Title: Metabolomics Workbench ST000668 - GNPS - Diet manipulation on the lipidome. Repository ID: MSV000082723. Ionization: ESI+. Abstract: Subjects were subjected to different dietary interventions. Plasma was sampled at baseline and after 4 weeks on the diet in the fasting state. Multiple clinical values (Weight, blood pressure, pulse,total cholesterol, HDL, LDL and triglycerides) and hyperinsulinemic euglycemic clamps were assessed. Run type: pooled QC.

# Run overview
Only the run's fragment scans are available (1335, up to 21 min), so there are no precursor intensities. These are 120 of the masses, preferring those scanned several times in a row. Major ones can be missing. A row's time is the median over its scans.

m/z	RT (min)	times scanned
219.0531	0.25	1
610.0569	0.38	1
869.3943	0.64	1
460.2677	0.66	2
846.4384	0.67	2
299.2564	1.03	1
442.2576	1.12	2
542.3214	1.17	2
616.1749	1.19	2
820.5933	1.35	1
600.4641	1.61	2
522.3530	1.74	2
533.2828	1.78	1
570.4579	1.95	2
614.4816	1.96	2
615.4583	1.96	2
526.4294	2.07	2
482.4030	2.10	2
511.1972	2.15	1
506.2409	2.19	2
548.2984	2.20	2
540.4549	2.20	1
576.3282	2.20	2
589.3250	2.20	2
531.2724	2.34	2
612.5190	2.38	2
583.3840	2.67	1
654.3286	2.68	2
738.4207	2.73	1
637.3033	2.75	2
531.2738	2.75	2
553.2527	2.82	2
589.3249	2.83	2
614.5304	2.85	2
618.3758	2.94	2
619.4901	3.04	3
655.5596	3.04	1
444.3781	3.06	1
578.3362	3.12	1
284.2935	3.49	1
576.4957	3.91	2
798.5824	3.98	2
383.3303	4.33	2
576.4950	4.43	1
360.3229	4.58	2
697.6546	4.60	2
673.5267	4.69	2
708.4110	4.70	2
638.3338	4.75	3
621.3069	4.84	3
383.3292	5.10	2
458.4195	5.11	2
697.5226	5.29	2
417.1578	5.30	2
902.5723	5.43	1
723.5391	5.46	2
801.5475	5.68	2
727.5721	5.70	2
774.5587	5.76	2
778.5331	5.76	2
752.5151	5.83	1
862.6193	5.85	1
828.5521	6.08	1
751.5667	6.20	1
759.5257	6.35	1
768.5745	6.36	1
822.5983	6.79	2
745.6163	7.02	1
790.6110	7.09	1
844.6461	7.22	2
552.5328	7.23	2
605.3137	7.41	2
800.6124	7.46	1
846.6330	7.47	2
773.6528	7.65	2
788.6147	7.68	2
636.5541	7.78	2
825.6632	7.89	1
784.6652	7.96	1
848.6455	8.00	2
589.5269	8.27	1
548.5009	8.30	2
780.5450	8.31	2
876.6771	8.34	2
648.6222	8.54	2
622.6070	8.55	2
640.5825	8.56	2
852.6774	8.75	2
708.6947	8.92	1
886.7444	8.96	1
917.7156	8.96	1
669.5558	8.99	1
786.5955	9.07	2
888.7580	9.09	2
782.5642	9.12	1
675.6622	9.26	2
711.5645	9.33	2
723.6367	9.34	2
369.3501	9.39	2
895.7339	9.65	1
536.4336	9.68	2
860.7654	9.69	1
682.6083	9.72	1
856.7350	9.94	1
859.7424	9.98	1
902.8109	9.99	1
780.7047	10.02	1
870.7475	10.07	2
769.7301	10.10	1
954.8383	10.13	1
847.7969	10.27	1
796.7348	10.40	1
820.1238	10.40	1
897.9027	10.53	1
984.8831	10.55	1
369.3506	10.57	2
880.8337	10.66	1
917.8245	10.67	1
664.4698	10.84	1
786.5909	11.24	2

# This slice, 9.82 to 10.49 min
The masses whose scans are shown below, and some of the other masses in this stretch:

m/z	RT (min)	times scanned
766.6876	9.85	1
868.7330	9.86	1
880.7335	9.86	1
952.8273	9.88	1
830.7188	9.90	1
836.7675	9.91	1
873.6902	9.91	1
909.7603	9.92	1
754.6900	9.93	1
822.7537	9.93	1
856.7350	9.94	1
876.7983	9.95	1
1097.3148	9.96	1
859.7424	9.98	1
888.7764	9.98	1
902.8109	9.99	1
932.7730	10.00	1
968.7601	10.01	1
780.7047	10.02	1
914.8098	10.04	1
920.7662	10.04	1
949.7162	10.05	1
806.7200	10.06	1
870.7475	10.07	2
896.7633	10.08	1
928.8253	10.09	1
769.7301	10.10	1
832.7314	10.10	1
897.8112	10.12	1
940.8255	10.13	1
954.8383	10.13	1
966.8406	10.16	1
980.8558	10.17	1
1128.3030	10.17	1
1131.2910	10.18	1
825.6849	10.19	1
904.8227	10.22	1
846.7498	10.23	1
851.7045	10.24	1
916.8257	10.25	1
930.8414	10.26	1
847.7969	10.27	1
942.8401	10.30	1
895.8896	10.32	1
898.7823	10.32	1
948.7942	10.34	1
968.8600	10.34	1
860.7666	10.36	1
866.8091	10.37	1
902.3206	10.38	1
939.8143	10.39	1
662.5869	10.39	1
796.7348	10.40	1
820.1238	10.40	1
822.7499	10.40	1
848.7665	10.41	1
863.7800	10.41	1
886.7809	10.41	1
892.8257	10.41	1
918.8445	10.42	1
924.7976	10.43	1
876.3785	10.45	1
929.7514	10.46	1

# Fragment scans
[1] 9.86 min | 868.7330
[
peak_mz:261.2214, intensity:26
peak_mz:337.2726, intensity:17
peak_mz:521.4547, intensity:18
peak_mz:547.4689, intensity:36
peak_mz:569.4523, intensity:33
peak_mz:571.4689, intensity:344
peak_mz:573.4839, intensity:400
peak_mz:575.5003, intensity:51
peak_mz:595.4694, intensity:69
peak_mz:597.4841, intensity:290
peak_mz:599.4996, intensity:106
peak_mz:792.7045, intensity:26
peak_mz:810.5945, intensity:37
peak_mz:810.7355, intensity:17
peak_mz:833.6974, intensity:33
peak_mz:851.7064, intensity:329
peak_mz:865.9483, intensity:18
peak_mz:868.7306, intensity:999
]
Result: triacylglycerol; TG 52:6; C55H94O6; [M+NH4]+. Sum composition; the individual chains are not resolved.
Peak assignments:
  261.2214 C18H29O+
  337.2726 C21H37O3+
  521.4547 C33H61O4+
  547.4689 C35H63O4+
  569.4523 C37H61O4+
  571.4689 C37H63O4+
  573.4839 C37H65O4+
  575.5003 C37H67O4+
  595.4694 C39H63O4+
  597.4841 C39H65O4+
  599.4996 C39H67O4+
  792.7045 C49H94NO6+
  810.7355 C53H96NO4+
  833.6974 C55H93O5+
  851.7064 C55H95O6+
  868.7306 precursor

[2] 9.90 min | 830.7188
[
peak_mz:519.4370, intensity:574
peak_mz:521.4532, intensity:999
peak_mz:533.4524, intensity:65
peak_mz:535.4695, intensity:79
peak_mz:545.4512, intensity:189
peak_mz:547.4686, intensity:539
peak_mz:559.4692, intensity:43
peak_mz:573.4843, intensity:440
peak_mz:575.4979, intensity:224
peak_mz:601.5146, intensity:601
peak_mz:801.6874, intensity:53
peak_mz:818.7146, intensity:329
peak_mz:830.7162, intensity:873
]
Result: Lipid: TG 49:4 (C52H92O6, [M+NH4]+). Sum composition; the individual chains are not resolved.
Peak assignments:
  519.4370 C33H59O4+
  521.4532 C33H61O4+
  533.4524 C34H61O4+
  535.4695 C34H63O4+
  547.4686 C35H63O4+
  559.4692 C36H63O4+
  573.4843 C37H65O4+
  601.5146 C39H69O4+
  830.7162 precursor

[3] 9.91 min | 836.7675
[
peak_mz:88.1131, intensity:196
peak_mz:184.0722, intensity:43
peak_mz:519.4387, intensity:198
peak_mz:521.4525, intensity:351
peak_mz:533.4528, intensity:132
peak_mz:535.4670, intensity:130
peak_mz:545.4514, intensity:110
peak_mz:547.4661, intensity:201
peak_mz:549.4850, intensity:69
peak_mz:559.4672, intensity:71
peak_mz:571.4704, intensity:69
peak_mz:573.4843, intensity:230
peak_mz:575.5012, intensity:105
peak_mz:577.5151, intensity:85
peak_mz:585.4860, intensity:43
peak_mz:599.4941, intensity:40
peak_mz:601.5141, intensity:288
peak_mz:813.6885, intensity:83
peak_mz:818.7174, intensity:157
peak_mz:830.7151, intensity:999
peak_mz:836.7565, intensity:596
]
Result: Best ion formula, uncertain: C52H102NO6+. Much of the strong signal is not assigned to this ion.

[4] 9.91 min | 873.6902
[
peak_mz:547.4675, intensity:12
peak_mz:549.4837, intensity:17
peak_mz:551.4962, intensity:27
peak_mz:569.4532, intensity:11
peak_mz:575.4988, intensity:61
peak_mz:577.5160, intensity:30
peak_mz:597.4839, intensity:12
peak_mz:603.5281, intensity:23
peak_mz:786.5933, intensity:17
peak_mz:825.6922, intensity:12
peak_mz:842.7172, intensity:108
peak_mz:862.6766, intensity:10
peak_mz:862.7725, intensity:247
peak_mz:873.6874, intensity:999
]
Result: Comes out with scan 1, and together they fit one molecule, C55H94O6, as [M+NH4]+ there and [M+Na]+ here. That would make the ion C55H94NaO6+.

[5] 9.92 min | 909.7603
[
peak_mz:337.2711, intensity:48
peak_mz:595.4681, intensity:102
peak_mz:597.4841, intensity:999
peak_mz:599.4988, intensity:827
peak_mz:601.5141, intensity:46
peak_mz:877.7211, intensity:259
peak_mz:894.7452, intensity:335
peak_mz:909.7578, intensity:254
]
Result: Best ion formula, uncertain: C57H101N2O6+. Another ion of the same compound would help confirm this.
Peak assignments:
  894.7452 C56H98N2O6+•
  909.7578 precursor

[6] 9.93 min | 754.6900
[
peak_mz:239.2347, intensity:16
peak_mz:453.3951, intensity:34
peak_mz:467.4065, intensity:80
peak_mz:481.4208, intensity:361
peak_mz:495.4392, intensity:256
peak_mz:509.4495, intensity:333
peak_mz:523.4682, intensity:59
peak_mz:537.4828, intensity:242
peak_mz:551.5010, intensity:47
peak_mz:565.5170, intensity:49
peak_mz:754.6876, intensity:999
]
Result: [M+NH4]+ of TG 43:0, C46H88O6 (rule-based lipid annotation). Sum composition; the individual chains are not resolved.
Peak assignments:
  453.3951 C28H53O4+
  467.4065 C29H55O4+
  495.4392 C31H59O4+
  523.4682 C33H63O4+
  551.5010 C35H67O4+
  565.5170 C36H69O4+
  754.6876 precursor

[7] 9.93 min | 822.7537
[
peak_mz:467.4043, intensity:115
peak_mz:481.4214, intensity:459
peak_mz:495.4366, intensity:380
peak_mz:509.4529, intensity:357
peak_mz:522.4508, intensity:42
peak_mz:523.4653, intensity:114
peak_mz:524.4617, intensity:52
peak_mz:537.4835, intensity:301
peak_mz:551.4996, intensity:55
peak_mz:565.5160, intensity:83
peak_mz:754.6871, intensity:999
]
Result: Best ion formula, uncertain: C51H100NO6+. Class: Glycerolipids.
Peak assignments:
  481.4214 C30H57O4+
  495.4366 C31H59O4+
  509.4529 C32H61O4+
  522.4508 C32H60NO4+
  537.4835 C34H65O4+
  551.4996 C35H67O4+
  565.5160 C36H69O4+
  754.6871 C46H92NO6+

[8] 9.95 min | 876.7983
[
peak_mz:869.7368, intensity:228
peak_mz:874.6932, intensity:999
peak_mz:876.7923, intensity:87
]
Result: Best ion formula, uncertain: C55H106NO6+. Much of the strong signal is not assigned to this ion.

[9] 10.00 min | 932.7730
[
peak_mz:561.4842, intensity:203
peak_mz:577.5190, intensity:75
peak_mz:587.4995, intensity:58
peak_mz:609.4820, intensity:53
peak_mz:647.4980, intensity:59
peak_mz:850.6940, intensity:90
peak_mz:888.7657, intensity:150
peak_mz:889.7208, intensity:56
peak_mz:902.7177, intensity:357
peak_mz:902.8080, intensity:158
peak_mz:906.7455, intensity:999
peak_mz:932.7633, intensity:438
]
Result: Best ion formula, uncertain: C60H102NO6+.

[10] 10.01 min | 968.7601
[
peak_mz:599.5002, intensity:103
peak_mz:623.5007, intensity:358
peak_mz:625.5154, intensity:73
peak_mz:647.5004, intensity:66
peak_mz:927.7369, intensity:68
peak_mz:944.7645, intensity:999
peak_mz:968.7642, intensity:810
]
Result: The ion is C63H102NO6+.

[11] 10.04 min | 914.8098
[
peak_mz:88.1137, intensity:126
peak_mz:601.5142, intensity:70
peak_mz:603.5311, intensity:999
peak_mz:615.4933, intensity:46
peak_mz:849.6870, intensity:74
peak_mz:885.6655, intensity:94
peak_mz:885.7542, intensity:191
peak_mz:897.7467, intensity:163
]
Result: Best ion formula, uncertain: C58H108NO6+.
Peak assignments:
  601.5142 C39H69O4+
  603.5311 C39H71O4+
  615.4933 C39H67O5+

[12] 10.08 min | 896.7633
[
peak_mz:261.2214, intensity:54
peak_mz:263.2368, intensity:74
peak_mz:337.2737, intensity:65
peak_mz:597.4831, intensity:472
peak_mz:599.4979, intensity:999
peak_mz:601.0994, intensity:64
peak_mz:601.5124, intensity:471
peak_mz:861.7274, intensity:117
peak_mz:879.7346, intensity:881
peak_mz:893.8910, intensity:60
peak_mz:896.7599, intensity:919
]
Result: Level 4: C57H102NO6+.
Peak assignments:
  261.2214 C18H29O+
  263.2368 C18H31O+
  337.2737 C21H37O3+
  597.4831 C39H65O4+
  861.7274 C57H97O5+
  896.7599 precursor

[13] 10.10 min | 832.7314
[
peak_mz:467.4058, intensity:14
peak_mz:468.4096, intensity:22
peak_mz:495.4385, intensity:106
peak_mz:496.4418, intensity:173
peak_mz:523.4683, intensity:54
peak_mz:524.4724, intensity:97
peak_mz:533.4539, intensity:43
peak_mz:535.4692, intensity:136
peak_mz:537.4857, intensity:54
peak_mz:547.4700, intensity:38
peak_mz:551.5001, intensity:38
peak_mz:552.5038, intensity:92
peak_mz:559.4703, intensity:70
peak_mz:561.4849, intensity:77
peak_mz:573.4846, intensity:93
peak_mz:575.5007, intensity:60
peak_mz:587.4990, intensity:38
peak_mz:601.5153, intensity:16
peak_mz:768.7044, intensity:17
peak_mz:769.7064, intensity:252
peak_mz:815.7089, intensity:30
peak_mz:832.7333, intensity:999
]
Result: Lipid: TG 49:3 (C52H94O6, [M+NH4]+). Only the total of carbons and double bonds is known.
Peak assignments:
  467.4058 C29H55O4+
  495.4385 C31H59O4+
  523.4683 C33H63O4+
  533.4539 C34H61O4+
  535.4692 C34H63O4+
  537.4857 C34H65O4+
  547.4700 C35H63O4+
  551.5001 C35H67O4+
  559.4703 C36H63O4+
  561.4849 C36H65O4+
  573.4846 C37H65O4+
  575.5007 C37H67O4+
  587.4990 C38H67O4+
  601.5153 C39H69O4+
  768.7044 C47H94NO6+
  769.7064 C51H93O4+
  815.7089 C52H95O6+
  832.7333 precursor

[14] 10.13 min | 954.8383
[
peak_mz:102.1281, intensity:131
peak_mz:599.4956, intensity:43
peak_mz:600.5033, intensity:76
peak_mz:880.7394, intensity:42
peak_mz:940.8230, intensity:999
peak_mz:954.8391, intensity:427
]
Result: Best ion formula, uncertain: C61H112NO6+. A better scan would help confirm this. Much of the strong signal is not assigned to this ion.

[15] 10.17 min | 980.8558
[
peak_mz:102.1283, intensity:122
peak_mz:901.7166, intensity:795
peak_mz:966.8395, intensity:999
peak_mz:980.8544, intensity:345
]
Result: Best ion formula, uncertain: C63H114NO6+. A better scan would help confirm this.

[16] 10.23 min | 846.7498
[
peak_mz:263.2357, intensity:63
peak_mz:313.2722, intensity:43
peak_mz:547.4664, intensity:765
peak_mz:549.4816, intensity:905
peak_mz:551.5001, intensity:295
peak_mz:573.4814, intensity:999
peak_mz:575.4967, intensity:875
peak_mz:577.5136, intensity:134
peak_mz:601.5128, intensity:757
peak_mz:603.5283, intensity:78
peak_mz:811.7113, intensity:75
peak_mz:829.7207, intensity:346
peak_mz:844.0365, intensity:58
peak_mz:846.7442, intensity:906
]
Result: [M+NH4]+ of TG 50:3, C53H96O6 (rule-based lipid annotation).
Peak assignments:
  263.2357 C18H31O+
  313.2722 C19H37O3+
  551.5001 C35H67O4+
  811.7113 C53H95O5+
  846.7442 precursor

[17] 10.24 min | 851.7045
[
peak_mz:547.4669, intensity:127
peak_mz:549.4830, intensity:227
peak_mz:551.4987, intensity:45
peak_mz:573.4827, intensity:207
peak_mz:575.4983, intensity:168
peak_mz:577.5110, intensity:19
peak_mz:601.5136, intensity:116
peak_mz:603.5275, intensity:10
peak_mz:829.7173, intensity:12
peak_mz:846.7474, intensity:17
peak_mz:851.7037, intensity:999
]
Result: Appears at about the same time as scan 16, and the two masses fit one molecule, C53H96O6, as [M+NH4]+ there and [M+Na]+ here. So this ion is probably C53H96NaO6+.
Peak assignments:
  547.4669 C33H64NaO4+
  549.4830 C33H66NaO4+
  551.4987 C33H68NaO4+
  573.4827 C35H66NaO4+
  575.4983 C35H68NaO4+
  601.5136 C37H70NaO4+
  603.5275 C37H72NaO4+
  851.7037 precursor

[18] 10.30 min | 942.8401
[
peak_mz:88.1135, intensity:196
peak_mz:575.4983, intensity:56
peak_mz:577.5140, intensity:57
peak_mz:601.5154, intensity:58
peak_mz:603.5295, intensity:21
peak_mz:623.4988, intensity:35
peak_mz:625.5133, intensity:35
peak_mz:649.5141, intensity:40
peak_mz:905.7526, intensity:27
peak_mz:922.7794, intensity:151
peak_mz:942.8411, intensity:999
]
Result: Best ion formula, uncertain: C60H112NO6+. A better scan would help confirm this.

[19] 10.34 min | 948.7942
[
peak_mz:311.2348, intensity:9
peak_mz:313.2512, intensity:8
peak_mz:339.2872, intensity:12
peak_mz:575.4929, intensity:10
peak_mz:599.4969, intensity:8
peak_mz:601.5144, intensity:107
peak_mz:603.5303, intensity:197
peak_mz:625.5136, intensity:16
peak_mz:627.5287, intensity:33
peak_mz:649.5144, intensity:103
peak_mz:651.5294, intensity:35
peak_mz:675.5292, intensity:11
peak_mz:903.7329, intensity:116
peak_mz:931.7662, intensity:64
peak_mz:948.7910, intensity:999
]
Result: The ion is best explained as C61H106NO6+.
Peak assignments:
  311.2348 C22H31O+
  313.2512 C22H33O+
  339.2872 C21H39O3+
  601.5144 C39H69O4+
  603.5303 C39H71O4+
  649.5144 C43H69O4+
  651.5294 C43H71O4+
  675.5292 C45H71O4+
  948.7910 precursor

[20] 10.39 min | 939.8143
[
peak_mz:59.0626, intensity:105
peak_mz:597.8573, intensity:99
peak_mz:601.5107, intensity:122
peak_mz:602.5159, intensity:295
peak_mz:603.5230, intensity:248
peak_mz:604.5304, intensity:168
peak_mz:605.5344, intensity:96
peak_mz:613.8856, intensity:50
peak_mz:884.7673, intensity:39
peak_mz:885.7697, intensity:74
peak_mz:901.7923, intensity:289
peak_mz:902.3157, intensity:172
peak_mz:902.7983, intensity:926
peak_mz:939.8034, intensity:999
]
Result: Best ion formula, uncertain: C59H107N2O6+. Another ion of the same compound would help confirm this.

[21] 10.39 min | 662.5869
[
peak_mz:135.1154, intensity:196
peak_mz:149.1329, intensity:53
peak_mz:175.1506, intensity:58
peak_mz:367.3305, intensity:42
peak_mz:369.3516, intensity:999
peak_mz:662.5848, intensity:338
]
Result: cholesteryl ester; CE 18:4; C45H72O2; [M+NH4]+.
Peak assignments:
  149.1329 C11H17+
  369.3516 C27H45+
  662.5848 precursor

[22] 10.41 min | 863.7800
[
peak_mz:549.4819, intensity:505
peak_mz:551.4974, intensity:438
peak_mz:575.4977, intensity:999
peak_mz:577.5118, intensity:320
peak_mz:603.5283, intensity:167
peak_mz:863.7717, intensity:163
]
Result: Best ion formula, uncertain: C53H103N2O6+. Another ion of the same compound would help confirm this.
Peak assignments:
  549.4819 C30H65N2O6+
  575.4977 C32H67N2O6+
  577.5118 C32H69N2O6+
  603.5283 C34H71N2O6+
  863.7717 precursor

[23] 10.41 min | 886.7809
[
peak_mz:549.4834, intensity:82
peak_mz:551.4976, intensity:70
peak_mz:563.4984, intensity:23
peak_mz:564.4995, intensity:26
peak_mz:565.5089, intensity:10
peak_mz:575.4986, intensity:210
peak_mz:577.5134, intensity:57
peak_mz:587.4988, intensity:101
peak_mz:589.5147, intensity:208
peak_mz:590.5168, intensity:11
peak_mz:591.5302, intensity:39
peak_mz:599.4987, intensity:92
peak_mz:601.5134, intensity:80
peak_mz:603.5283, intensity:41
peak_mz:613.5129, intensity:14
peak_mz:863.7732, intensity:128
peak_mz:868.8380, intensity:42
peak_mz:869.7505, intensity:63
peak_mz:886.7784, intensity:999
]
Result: The ion is C56H104NO6+. Class: Glycerolipids.
Peak assignments:
  549.4834 C35H65O4+
  564.4995 C35H66NO4+
  575.4986 C37H67O4+
  587.4988 C38H67O4+
  589.5147 C38H69O4+
  591.5302 C38H71O4+
  599.4987 C39H67O4+
  886.7784 precursor

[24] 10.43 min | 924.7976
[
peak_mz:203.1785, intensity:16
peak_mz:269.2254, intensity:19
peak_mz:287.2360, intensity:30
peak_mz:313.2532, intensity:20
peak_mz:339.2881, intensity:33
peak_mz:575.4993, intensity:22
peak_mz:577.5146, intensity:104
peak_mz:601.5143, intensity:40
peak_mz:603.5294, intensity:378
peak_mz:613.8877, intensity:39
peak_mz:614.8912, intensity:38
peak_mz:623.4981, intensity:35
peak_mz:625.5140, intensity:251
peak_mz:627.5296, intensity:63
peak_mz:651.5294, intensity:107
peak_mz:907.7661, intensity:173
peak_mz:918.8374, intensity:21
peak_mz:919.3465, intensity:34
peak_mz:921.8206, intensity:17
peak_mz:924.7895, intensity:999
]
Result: Level 4: C59H106NO6+.
Peak assignments:
  203.1785 C15H23+
  269.2254 C20H29+
  287.2360 C20H31O+
  313.2532 C22H33O+
  339.2881 C21H39O3+
  575.4993 C37H67O4+
  577.5146 C37H69O4+
  601.5143 C39H69O4+
  625.5140 C41H69O4+
  627.5296 C41H71O4+
  651.5294 C43H71O4+
  924.7895 precursor

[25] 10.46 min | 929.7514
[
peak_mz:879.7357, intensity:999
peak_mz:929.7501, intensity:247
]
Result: Best ion formula, uncertain: C59H102NaO6+.
Peak assignments:
  879.7357 C55H100NaO6+
  929.7501 precursor

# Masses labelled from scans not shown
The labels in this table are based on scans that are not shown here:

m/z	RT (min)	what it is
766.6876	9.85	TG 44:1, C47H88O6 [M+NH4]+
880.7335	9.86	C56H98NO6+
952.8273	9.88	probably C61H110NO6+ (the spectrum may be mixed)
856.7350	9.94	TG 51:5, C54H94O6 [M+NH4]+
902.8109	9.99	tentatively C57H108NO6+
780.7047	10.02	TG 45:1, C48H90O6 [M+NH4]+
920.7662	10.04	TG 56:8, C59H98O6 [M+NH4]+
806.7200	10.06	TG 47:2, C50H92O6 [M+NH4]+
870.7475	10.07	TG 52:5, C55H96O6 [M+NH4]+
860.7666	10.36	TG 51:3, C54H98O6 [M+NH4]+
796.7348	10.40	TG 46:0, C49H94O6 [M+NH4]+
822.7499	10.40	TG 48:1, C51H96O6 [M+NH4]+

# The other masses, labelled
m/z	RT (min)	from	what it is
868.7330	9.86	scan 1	TG 52:6, C55H94O6 [M+NH4]+
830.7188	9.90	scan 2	TG 49:4, C52H92O6 [M+NH4]+
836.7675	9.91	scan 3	tentatively C52H102NO6+ (the spectrum may be mixed)
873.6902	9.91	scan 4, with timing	probably [M+Na]+ of the molecule that gives 868.7330 (TG 52:6)
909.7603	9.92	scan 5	tentatively C57H101N2O6+
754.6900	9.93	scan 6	TG 43:0, C46H88O6 [M+NH4]+
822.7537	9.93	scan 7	tentatively C51H100NO6+
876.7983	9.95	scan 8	tentatively C55H106NO6+ (the spectrum may be mixed)
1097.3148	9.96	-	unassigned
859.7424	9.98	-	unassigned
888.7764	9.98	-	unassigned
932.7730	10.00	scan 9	tentatively C60H102NO6+
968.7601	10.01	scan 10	probably C63H102NO6+
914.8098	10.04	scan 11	tentatively C58H108NO6+
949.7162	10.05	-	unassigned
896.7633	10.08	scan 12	C57H102NO6+
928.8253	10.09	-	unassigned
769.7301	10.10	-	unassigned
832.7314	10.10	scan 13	TG 49:3, C52H94O6 [M+NH4]+
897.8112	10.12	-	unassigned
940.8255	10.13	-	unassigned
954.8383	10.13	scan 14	tentatively C61H112NO6+ (the spectrum may be mixed)
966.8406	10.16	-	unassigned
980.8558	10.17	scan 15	tentatively C63H114NO6+
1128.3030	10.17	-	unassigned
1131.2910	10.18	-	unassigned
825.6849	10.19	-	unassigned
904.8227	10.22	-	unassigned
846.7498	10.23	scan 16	TG 50:3, C53H96O6 [M+NH4]+
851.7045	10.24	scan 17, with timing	probably [M+Na]+ of the molecule that gives 846.7498 (TG 50:3)
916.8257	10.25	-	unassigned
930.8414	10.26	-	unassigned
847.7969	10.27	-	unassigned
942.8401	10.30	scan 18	tentatively C60H112NO6+
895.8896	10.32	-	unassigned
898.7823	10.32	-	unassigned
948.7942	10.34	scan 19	C61H106NO6+
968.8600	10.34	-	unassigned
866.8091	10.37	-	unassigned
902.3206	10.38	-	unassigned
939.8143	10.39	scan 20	tentatively C59H107N2O6+
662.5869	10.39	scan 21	CE 18:4, C45H72O2 [M+NH4]+
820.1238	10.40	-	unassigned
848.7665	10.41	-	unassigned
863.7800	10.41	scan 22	tentatively C53H103N2O6+
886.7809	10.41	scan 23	C56H104NO6+
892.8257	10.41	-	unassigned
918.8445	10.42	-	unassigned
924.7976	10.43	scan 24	C59H106NO6+
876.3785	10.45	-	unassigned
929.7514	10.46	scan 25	tentatively C59H102NaO6+

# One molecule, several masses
- At 9.86 min, 2 masses probably come from one molecule, TG 52:6 (C55H94O6): 868.7330 [M+NH4]+ and 873.6902 [M+Na]+.
- At 10.23 min, 2 masses probably come from one molecule, TG 50:3 (C53H96O6): 846.7498 [M+NH4]+ and 851.7045 [M+Na]+.